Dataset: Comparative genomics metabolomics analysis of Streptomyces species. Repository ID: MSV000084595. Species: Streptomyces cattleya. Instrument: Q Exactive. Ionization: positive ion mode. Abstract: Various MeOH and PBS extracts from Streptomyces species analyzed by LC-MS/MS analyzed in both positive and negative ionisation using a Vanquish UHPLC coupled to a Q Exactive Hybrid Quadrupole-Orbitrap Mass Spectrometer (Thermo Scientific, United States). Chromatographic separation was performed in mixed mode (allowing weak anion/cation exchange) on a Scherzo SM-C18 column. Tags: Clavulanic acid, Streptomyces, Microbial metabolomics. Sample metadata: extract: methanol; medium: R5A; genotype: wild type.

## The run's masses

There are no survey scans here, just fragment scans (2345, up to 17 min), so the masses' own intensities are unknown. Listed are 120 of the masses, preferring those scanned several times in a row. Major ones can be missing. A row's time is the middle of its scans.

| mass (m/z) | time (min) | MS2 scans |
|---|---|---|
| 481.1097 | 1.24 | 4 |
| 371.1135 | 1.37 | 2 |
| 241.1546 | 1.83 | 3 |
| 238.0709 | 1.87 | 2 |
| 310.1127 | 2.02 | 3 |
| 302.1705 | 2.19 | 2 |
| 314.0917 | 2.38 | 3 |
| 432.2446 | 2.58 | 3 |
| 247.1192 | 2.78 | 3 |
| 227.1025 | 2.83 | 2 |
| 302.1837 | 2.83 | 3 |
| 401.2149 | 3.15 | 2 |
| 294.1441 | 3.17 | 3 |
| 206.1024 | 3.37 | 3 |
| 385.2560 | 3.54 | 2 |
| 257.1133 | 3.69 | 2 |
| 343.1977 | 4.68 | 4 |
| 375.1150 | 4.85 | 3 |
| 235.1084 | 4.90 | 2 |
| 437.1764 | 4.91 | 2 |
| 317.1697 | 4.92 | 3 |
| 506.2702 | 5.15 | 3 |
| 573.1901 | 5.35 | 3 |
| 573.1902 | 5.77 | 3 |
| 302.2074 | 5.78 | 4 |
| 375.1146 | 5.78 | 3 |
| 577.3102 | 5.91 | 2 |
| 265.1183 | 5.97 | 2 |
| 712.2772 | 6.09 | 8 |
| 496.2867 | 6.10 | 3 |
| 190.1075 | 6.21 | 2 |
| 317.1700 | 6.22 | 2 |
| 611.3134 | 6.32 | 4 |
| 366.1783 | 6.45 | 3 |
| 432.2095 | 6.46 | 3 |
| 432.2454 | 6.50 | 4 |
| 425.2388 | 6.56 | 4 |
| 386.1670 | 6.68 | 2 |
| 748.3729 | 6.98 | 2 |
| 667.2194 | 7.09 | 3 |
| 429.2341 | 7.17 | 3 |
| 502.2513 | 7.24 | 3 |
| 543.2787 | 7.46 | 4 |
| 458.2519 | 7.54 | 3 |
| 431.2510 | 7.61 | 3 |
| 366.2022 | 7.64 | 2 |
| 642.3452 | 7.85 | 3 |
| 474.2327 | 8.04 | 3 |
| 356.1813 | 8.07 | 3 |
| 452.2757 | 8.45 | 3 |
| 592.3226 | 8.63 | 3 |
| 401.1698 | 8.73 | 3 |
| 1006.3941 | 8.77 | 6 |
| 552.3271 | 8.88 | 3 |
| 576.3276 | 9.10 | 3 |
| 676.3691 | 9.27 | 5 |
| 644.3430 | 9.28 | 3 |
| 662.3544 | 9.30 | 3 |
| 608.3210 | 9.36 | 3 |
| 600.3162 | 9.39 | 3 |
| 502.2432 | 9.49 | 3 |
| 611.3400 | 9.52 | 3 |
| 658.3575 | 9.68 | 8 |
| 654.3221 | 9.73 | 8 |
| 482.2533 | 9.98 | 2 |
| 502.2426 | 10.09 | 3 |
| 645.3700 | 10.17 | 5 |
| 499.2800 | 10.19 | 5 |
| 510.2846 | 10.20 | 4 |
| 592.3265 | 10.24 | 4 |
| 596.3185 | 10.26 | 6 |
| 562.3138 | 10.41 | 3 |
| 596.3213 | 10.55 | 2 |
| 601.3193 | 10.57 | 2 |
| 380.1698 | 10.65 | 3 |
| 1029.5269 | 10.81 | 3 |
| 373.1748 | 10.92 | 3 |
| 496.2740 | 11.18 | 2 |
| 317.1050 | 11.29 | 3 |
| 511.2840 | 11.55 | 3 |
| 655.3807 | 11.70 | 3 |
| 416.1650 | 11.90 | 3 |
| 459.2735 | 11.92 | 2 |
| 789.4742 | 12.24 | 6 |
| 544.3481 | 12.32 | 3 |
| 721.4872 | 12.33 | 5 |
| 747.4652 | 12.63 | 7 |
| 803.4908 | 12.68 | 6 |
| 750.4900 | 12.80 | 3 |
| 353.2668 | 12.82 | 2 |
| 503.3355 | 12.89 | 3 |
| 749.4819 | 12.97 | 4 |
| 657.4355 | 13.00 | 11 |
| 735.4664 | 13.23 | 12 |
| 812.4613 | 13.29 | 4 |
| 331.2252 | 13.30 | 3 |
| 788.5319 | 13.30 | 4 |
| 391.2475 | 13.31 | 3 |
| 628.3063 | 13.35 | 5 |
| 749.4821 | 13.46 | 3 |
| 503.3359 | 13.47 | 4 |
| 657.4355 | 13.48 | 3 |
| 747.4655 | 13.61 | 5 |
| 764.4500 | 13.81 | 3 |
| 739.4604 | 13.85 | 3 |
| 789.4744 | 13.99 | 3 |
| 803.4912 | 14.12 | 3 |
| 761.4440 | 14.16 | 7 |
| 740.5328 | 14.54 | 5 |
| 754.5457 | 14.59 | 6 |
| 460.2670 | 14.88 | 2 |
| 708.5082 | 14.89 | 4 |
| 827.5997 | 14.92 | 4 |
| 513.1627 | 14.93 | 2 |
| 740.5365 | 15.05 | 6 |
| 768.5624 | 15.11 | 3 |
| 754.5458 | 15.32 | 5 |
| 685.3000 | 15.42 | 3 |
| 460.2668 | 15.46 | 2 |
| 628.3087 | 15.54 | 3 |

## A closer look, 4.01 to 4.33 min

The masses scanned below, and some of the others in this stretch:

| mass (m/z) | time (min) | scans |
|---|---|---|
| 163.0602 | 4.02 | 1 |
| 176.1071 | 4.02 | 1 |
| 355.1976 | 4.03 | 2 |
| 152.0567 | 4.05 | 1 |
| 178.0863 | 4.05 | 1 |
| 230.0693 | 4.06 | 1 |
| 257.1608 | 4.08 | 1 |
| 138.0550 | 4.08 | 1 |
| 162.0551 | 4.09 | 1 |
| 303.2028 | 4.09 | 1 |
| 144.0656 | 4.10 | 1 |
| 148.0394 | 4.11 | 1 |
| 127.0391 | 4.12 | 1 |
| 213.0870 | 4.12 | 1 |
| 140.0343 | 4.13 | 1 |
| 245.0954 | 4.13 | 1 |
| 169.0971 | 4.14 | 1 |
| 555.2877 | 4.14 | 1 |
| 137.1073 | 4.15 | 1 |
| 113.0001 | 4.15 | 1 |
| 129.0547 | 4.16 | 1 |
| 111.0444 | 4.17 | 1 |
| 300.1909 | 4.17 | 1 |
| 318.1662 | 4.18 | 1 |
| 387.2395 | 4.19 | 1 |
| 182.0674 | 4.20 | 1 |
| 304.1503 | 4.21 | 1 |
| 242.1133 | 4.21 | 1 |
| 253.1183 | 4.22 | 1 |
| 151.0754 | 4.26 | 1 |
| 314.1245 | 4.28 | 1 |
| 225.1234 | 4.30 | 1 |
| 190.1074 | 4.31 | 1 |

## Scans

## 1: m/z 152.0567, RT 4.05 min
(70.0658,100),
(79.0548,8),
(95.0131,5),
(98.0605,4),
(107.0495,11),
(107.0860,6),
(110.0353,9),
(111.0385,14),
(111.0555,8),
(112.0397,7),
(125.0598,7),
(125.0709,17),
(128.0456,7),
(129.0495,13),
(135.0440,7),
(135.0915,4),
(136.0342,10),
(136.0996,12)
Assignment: Tentative composition C5H6N5O+. Much of the strong signal is not assigned to this ion.

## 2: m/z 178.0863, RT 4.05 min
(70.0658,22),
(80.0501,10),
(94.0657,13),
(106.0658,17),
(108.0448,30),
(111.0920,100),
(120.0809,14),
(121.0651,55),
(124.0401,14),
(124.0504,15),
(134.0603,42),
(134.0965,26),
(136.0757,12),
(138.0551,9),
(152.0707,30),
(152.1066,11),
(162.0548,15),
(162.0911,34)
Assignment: Ion formula C10H12NO2+; adduct and structure open. (p = 1.00).
Candidates for C10H13NO3 [M+H-H2O]+, with the chance of each: N-Acetyldopamine, CC(=O)NCCc1ccc(O)c(O)c1 0.30 | 2-hydroxy-N-[2-(4-hydroxyphenyl)ethyl]acetamide, O=C(CO)NCCc1ccc(O)cc1 (in silico) 0.03 | other 0.67
Peak assignments: 70.0658 = C4H8N+ | 80.0501 = C5H6N+ (C5H6O2 lost) | 94.0657 = C6H8N+ (C4H4O2 lost) | 106.0658 = C7H8N+ (C3H4O2 lost) | 108.0448 = C6H6NO+ (C4H6O lost) | 120.0809 = C8H10N+ (C2H2O2 lost) | 121.0651 = C8H9O+ (C2H3NO lost) | 124.0401 = C6H6NO2+ (C4H6 lost) | 134.0603 = C8H8NO+ (C2H4O lost) | 134.0965 = C9H12N+ (CO2 lost) | 136.0757 = C8H10NO+ (C2H2O lost) | 138.0551 = C7H8NO2+ (C3H4 lost) | 152.0707 = C8H10NO2+ (C2H2 lost) | 162.0548 = C9H8NO2+ (CH4 lost)

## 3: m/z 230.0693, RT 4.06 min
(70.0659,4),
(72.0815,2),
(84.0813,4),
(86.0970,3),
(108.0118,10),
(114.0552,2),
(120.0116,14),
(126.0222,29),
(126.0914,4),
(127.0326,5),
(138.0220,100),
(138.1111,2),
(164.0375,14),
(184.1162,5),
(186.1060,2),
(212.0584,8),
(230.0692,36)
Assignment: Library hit: TES; C6H15NO6S; [M+H]+; O=S(=O)(O)CCNC(CO)(CO)CO.
Peak assignments: 108.0118 = C2H6NO2S+ | 120.0116 = C3H6NO2S+ | 126.0222 = C2H8NO3S+ | 138.0220 = C3H8NO3S+ (C3H8O3 lost) | 164.0375 = C5H10NO3S+ | 212.0584 = C6H14NO5S+ (H2O lost) | 230.0692 = C6H16NO6S+ precursor

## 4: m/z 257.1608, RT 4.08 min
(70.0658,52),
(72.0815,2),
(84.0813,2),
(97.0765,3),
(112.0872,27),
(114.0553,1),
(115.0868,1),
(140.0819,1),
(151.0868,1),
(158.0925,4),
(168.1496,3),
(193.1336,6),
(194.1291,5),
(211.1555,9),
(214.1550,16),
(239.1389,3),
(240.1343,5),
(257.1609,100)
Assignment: Ion formula C11H21N4O3+; adduct and structure open. (p = 0.99). Class: Carboxylic acids and derivatives.
Peak assignments: 70.0658 = C4H8N+ | 72.0815 = C4H10N+ | 97.0765 = C5H9N2+ | 112.0872 = C5H10N3+ | 158.0925 = C6H12N3O2+ (C5H9NO lost) | 168.1496 = C9H18N3+ (C2H3NO3 lost) | 194.1291 = C10H16N3O+ (CH5NO2 lost) | 211.1555 = C10H19N4O+ (CH2O2 lost) | 214.1550 = C10H20N3O2+ (HNCO lost) | 240.1343 = C11H18N3O3+ (NH3 lost) | 257.1609 = C11H21N4O3+ precursor

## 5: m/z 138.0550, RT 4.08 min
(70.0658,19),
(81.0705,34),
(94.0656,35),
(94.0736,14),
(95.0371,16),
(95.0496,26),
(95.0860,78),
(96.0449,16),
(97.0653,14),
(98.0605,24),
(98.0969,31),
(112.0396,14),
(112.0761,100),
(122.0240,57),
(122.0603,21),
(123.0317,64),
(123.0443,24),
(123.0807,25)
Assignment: Ion formula C7H8NO2+; adduct and structure open. Possibly formed in the source.

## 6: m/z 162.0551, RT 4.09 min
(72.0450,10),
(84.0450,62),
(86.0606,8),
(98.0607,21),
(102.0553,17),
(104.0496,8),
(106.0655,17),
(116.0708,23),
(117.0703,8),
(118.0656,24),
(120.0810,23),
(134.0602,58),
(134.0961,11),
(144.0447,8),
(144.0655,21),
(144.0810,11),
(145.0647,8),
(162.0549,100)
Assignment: Ion formula C9H8NO2+; adduct and structure open.

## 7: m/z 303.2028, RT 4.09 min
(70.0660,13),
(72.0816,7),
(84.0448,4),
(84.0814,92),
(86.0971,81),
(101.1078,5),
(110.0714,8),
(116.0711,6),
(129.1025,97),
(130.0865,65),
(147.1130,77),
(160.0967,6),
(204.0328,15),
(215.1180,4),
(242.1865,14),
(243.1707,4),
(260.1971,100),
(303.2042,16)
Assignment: C13H27N4O4+; most likely C13H26N4O4 as [M+H]+. No structure assigned. (p = 0.95).
Candidates for C13H26N4O4 [M+H]+, with the chance of each: CCC(C)C(NC(N)=O)C(=O)NC(CCCCN)C(=O)O (in silico) 0.17 | other 0.83
Peak assignments: 70.0660 = C4H8N+ | 72.0816 = C4H10N+ | 84.0814 = C5H10N+ | 86.0971 = C5H12N+ | 101.1078 = C5H13N2+ | 110.0714 = C5H8N3+ | 116.0711 = C5H10NO2+ | 129.1025 = C6H13N2O+ | 130.0865 = C6H12NO2+ | 147.1130 = C6H15N2O2+ | 160.0967 = C7H14NO3+ | 242.1865 = C12H24N3O2+ (CH3NO2 lost) | 243.1707 = C12H23N2O3+ (CH4N2O lost) | 260.1971 = C12H26N3O3+ (HNCO lost) | 303.2042 = C13H27N4O4+ precursor

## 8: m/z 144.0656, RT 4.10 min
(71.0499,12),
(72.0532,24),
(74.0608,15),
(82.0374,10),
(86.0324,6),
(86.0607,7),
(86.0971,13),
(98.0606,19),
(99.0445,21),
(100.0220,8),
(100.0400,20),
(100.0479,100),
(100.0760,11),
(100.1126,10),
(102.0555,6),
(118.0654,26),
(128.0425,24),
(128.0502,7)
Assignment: Tentative composition C6H10NO3+. Much of the strong signal is not assigned to this ion.

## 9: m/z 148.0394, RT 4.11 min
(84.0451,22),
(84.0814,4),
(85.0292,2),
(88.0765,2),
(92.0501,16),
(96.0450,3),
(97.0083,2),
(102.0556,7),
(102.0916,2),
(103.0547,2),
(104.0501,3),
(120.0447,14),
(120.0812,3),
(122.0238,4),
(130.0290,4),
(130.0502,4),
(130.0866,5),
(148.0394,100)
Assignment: Ion formula C8H6NO2+; adduct and structure open.

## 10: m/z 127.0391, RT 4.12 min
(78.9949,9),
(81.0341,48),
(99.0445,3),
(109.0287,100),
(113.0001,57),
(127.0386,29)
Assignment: Ion formula C6H7O3+; adduct and structure open. (p = 1.00).
Peak assignments: 81.0341 = C5H5O+ (CH2O2 lost) | 109.0287 = C6H5O2+ (H2O lost) | 127.0386 = C6H7O3+ precursor

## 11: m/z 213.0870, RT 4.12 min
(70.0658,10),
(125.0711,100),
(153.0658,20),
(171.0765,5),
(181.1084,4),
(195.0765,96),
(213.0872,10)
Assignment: [M+H]+ of C9H12N2O4; a weak lead is O=C(O)CC1NC(=O)C2CCCN2C1=O or something close to it. (p = 0.57). Class: Carboxylic acids and derivatives.
Peak assignments: 70.0658 = C4H8N+ | 125.0711 = C6H9N2O+ (C3H4O3 lost) | 153.0658 = C7H9N2O2+ (C2H4O2 lost) | 171.0765 = C7H11N2O3+ (C2H2O lost) | 195.0765 = C9H11N2O3+ (H2O lost) | 213.0872 = C9H13N2O4+ precursor

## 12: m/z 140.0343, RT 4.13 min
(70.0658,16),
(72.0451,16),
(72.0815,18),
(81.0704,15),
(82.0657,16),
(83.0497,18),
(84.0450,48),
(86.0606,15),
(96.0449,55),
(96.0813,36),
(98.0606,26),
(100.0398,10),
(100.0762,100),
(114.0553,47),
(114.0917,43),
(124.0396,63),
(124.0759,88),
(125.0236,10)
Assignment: Tentative composition C6H6NO3+. This scan alone may not settle the call. Much of the strong signal is not assigned to this ion.

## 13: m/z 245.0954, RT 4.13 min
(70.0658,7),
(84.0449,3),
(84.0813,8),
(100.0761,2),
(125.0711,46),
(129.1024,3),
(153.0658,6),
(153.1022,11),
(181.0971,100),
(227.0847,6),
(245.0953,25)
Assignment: C10H17N2O3S+; most likely C10H16N2O3S as [M+H]+. No structure assigned. (p = 0.98). Class: Carboxylic acids and derivatives.
Candidates for C10H16N2O3S [M+H]+, with the chance of each: Cyclo(L-Pro-OMet), C[S+]([O-])CCC1NC(=O)C2CCCN2C1=O 0.38 | other 0.62
Peak assignments: 70.0658 = C4H8N+ | 84.0813 = C5H10N+ | 125.0711 = C6H9N2O+ | 153.0658 = C7H9N2O2+ (C3H8OS lost) | 153.1022 = C8H13N2O+ (C2H4O2S lost) | 181.0971 = C9H13N2O2+ (CH4OS lost) | 227.0847 = C10H15N2O2S+ (H2O lost) | 245.0953 = C10H17N2O3S+ precursor

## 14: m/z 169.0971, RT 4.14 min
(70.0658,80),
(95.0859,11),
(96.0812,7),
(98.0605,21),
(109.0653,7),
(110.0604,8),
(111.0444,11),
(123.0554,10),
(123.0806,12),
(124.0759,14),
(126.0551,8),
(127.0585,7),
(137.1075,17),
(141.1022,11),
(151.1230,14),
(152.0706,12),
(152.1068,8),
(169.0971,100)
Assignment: [M+H]+ of C8H12N2O2; best candidate, uncertain: Cyclo(-Ala-Pro), CC1N=C(O)C2CCCN2C1=O. (p = 0.63).
Candidates for C8H12N2O2 [M+H]+, with the chance of each: Cyclo(-Ala-Pro), CC1N=C(O)C2CCCN2C1=O 0.63 | N-prop-2-enoylpyrrolidine-2-carboxamide, C=CC(=O)NC(=O)C1CCCN1 0.18 | other 0.19
Peak assignments: 70.0658 = C4H8N+ (C4H5NO2 lost) | 95.0859 = C7H11+ (CH2N2O2 lost) | 96.0812 = C6H10N+ (C2H3NO2 lost) | 98.0605 = C5H8NO+ (C3H5NO lost) | 109.0653 = C7H9O+ (CH4N2O lost) | 110.0604 = C6H8NO+ (C2H5NO lost) | 111.0444 = C6H7O2+ (C2H6N2 lost) | 123.0554 = C6H7N2O+ (C2H6O lost) | 124.0759 = C7H10NO+ (CH3NO lost) | 126.0551 = C6H8NO2+ (C2H5N lost) | 141.1022 = C7H13N2O+ (CO lost) | 152.0706 = C8H10NO2+ (NH3 lost) | 169.0971 = C8H13N2O2+ precursor

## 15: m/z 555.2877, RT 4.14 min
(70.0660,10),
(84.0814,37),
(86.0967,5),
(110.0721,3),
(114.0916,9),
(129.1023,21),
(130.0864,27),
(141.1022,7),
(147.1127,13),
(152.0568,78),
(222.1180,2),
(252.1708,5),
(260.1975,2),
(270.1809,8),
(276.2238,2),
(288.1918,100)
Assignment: By mass alone: 147.1127 C6H15N2O2+, 141.1022 C7H13N2O+, 130.0864 C6H12NO2+, 129.1023 C6H13N2O+, 114.0916 C6H12NO+, 84.0814 C5H10N+. Commonly read as 84.0814 (lysine or pipecolate immonium), though other structures fit.

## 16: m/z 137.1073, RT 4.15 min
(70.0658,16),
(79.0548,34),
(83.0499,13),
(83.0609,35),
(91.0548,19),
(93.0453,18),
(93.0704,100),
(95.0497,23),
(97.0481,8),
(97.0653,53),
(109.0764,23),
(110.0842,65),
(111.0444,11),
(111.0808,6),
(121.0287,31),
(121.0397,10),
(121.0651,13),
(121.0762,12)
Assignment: Tentative composition C8H13N2+. Possibly formed in the source. (p = 0.90).
Peak assignments: 70.0658 = C4H8N+ (C4H5N lost) | 79.0548 = C6H7+ (C2H6N2 lost) | 83.0609 = C4H7N2+ (C4H6 lost) | 91.0548 = C7H7+ (CH6N2 lost) | 93.0453 = C5H5N2+ (C3H8 lost) | 93.0704 = C7H9+ (CH4N2 lost) | 109.0764 = C6H9N2+ (C2H4 lost) | 121.0762 = C7H9N2+ (CH4 lost)

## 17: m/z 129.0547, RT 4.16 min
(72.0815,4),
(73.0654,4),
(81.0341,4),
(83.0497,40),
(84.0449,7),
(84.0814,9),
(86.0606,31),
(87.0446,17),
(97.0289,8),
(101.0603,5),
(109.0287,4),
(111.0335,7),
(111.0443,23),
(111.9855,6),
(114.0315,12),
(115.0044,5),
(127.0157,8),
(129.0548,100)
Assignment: Mass differences fit H2O to 111.0443, CH4O to 97.0289, C2H2O to 87.0446, CH2O2 to 83.0497. By mass alone: 111.0443 C6H7O2+, 101.0603 C5H9O2+, 97.0289 C5H5O2+, 87.0446 C4H7O2+, 84.0449 C4H6NO+, 83.0497 C5H7O+, 81.0341 C5H5O+. Commonly read as 84.0449 (glutamate or glutamine fragment), though other structures fit.

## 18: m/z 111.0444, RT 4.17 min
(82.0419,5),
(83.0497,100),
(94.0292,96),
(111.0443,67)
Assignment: Tentative composition C6H7O2+. (p = 0.77).
Candidates for C6H6O2 [M+H]+, with the chance of each: 5-Methylfurfural, Cc1ccc(C=O)o1 0.14 | other 0.86
Peak assignments: 83.0497 = C5H7O+ (CO lost) | 111.0443 = C6H7O2+ precursor

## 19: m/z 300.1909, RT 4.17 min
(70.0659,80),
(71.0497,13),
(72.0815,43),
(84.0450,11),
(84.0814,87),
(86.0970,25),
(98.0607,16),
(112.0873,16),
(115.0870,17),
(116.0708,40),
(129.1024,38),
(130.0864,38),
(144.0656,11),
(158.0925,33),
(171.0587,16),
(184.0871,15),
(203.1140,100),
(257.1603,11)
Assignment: By mass alone: 158.0925 C6H12N3O2+, 144.0656 C6H10NO3+, 130.0864 C6H12NO2+, 129.1024 C6H13N2O+, 116.0708 C5H10NO2+, 115.0870 C5H11N2O+, 112.0873 C5H10N3+, 98.0607 C5H8NO+, 86.0970 C5H12N+, 84.0814 C5H10N+, 84.0450 C4H6NO+, 71.0497 C4H7O+. Commonly read as 86.0970 (leucine or isoleucine immonium), 84.0814 (lysine or pipecolate immonium), though other structures fit.

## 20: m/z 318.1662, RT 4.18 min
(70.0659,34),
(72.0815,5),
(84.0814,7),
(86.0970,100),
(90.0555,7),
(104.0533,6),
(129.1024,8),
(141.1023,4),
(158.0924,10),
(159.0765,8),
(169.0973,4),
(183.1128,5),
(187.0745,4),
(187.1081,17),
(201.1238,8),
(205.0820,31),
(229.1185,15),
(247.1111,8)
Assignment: C13H24N3O6+; most likely C13H23N3O6 as [M+H]+. No structure assigned. (p = 0.97).
Peak assignments: 70.0659 = C4H8N+ | 72.0815 = C4H10N+ | 84.0814 = C5H10N+ | 86.0970 = C5H12N+ | 90.0555 = C3H8NO2+ | 129.1024 = C6H13N2O+ | 141.1023 = C7H13N2O+ | 158.0924 = C6H12N3O2+ | 159.0765 = C6H11N2O3+ | 183.1128 = C9H15N2O2+ | 187.1081 = C8H15N2O3+ | 201.1238 = C9H17N2O3+ | 205.0820 = C7H13N2O5+ | 229.1185 = C10H17N2O4+ (C3H7NO2 lost)

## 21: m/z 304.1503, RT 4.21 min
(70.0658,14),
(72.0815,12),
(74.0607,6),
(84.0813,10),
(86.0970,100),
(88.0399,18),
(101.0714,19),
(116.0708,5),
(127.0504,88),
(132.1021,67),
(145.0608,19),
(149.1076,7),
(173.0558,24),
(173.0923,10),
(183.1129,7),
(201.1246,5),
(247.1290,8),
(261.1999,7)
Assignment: C12H22N3O6+; most likely C12H21N3O6 as [M+H]+. No structure assigned. (p = 0.96).
Candidates for C12H21N3O6 [M+H]+, with the chance of each: Gly-Asp-Leu, CC(C)CC(NC(=O)C(CC(=O)O)NC(=O)CN)C(=O)O 0.11 | Gly-Asp-Ile, CCC(C)C(NC(=O)C(CC(=O)O)NC(=O)CN)C(=O)O 0.11 | other 0.78
Peak assignments: 70.0658 = C4H8N+ | 72.0815 = C4H10N+ | 74.0607 = C3H8NO+ | 84.0813 = C5H10N+ | 86.0970 = C5H12N+ | 88.0399 = C3H6NO2+ | 101.0714 = C4H9N2O+ | 116.0708 = C5H10NO2+ | 127.0504 = C5H7N2O2+ | 132.1021 = C6H14NO2+ | 145.0608 = C5H9N2O3+ | 149.1076 = C9H13N2+ | 173.0558 = C6H9N2O4+ | 173.0923 = C7H13N2O3+ | 183.1129 = C9H15N2O2+ | 201.1246 = C9H17N2O3+ | 247.1290 = C10H19N2O5+ (C2H3NO lost)

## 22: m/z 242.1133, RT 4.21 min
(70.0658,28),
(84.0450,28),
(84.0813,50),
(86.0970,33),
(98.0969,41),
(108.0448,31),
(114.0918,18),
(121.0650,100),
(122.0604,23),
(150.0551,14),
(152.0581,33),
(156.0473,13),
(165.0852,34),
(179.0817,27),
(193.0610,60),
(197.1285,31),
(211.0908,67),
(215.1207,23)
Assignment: Tentative composition C10H16N3O4+. (p = 0.60).
Peak assignments: 70.0658 = C4H8N+ | 84.0450 = C4H6NO+ | 84.0813 = C5H10N+ | 86.0970 = C5H12N+ | 98.0969 = C6H12N+ | 108.0448 = C6H6NO+ | 114.0918 = C6H12NO+ | 121.0650 = C8H9O+ | 122.0604 = C7H8NO+ | 150.0551 = C8H8NO2+ (C2H8N2O2 lost) | 152.0581 = C7H8N2O2+• | 179.0817 = C9H11N2O2+ (CH5NO2 lost) | 193.0610 = C9H9N2O3+

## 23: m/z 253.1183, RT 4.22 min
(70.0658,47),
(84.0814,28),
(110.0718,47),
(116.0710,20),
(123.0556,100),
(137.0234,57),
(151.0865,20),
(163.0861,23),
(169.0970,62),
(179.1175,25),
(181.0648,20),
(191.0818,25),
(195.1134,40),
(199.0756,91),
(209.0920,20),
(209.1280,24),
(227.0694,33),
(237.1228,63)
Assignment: Tentative composition C12H17N2O4+. (p = 0.65).
Peak assignments: 70.0658 = C4H8N+ | 84.0814 = C5H10N+ | 116.0710 = C5H10NO2+ | 123.0556 = C6H7N2O+ | 137.0234 = C7H5O3+ | 151.0865 = C8H11N2O+ | 163.0861 = C9H11N2O+ (C3H6O3 lost) | 169.0970 = C8H13N2O2+ (C4H4O2 lost) | 179.1175 = C10H15N2O+ (C2H2O3 lost) | 191.0818 = C10H11N2O2+ (C2H6O2 lost) | 195.1134 = C10H15N2O2+ (C2H2O2 lost) | 209.0920 = C10H13N2O3+ (C2H4O lost) | 209.1280 = C11H17N2O2+ (CO2 lost)

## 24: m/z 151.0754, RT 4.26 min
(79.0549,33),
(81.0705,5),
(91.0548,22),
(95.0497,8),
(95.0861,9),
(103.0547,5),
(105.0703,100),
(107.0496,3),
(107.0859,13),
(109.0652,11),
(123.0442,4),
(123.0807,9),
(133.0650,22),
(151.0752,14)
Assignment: Ion formula C9H11O2+; adduct and structure open. (p = 1.00).
Peak assignments: 79.0549 = C6H7+ (C3H4O2 lost) | 81.0705 = C6H9+ (C3H2O2 lost) | 91.0548 = C7H7+ (C2H4O2 lost) | 95.0497 = C6H7O+ (C3H4O lost) | 95.0861 = C7H11+ (C2O2 lost) | 103.0547 = C8H7+ (CH4O2 lost) | 105.0703 = C8H9+ (CH2O2 lost) | 107.0859 = C8H11+ (CO2 lost) | 109.0652 = C7H9O+ (C2H2O lost) | 123.0807 = C8H11O+ (CO lost) | 133.0650 = C9H9O+ (H2O lost) | 151.0752 = C9H11O2+ precursor

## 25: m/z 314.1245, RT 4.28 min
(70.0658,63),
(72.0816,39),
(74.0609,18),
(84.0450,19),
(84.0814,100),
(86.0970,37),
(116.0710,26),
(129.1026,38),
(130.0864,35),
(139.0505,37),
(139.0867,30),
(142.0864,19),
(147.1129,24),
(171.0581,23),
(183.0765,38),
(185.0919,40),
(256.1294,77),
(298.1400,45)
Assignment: By mass alone: 147.1129 C6H15N2O2+, 142.0864 C7H12NO2+, 139.0867 C7H11N2O+, 139.0505 C6H7N2O2+, 130.0864 C6H12NO2+, 129.1026 C6H13N2O+, 116.0710 C5H10NO2+, 86.0970 C5H12N+, 84.0814 C5H10N+, 84.0450 C4H6NO+. Commonly read as 86.0970 (leucine or isoleucine immonium), 84.0814 (lysine or pipecolate immonium), 84.0450 (glutamate or glutamine fragment), though other structures fit.

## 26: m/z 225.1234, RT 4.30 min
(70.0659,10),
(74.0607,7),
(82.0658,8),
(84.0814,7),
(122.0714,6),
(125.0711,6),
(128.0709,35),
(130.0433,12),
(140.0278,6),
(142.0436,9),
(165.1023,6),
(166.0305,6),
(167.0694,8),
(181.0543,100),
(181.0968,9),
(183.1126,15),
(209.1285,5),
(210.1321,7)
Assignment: Tentative composition C11H17N2O3+. Much of the strong signal is not assigned to this ion.

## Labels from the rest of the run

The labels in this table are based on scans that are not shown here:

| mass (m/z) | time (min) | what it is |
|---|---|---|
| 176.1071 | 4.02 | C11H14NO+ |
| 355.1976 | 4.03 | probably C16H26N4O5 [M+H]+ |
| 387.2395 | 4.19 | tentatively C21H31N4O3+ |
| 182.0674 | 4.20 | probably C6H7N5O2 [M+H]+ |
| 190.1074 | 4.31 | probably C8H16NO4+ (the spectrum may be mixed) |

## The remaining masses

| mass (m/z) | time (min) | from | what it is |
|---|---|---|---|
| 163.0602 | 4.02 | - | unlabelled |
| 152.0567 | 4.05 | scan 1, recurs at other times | tentatively C5H6N5O+ (the spectrum may be mixed) (perhaps background, or a peak's tail) |
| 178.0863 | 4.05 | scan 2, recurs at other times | C10H12NO2+ (perhaps background, or a peak's tail) |
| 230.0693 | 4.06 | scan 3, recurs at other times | putatively TES, C6H15NO6S [M+H]+, usually a lab contaminant (perhaps background, or a peak's tail) |
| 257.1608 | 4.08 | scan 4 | C11H21N4O3+ |
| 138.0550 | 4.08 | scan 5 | probably C7H8NO2+ |
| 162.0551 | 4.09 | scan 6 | probably C9H8NO2+ |
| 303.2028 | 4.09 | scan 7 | probably C13H26N4O4 [M+H]+ |
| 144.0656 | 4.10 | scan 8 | tentatively C6H10NO3+ (the spectrum may be mixed) |
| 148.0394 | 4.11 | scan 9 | probably C8H6NO2+ |
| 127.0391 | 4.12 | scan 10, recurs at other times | C6H7O3+ (perhaps background, or a peak's tail) |
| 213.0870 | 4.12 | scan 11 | tentatively O=C(O)CC1NC(=O)C2CCCN2C1=O or an isomer, C9H12N2O4 [M+H]+ |
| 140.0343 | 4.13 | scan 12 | tentatively C6H6NO3+ (the spectrum may be mixed) |
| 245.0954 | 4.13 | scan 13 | probably C10H16N2O3S [M+H]+ |
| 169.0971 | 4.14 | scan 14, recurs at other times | tentatively Cyclo(-Ala-Pro), C8H12N2O2 [M+H]+ (perhaps background, or a peak's tail) |
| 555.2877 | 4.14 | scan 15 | unlabelled |
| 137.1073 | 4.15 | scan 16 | tentatively C8H13N2+ |
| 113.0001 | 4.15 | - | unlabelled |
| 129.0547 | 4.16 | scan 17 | unlabelled |
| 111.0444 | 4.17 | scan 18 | tentatively C6H7O2+ |
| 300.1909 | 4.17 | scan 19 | unlabelled |
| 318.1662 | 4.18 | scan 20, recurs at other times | probably C13H23N3O6 [M+H]+ (perhaps background, or a peak's tail) |
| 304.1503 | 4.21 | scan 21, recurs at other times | probably C12H21N3O6 [M+H]+ (perhaps background, or a peak's tail) |
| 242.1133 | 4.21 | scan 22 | tentatively C10H16N3O4+ |
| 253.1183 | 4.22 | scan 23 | tentatively C12H17N2O4+ |
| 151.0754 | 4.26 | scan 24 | C9H11O2+ |
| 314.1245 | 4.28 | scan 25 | unlabelled |
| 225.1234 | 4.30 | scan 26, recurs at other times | tentatively C11H17N2O3+ (the spectrum may be mixed) (perhaps background, or a peak's tail) |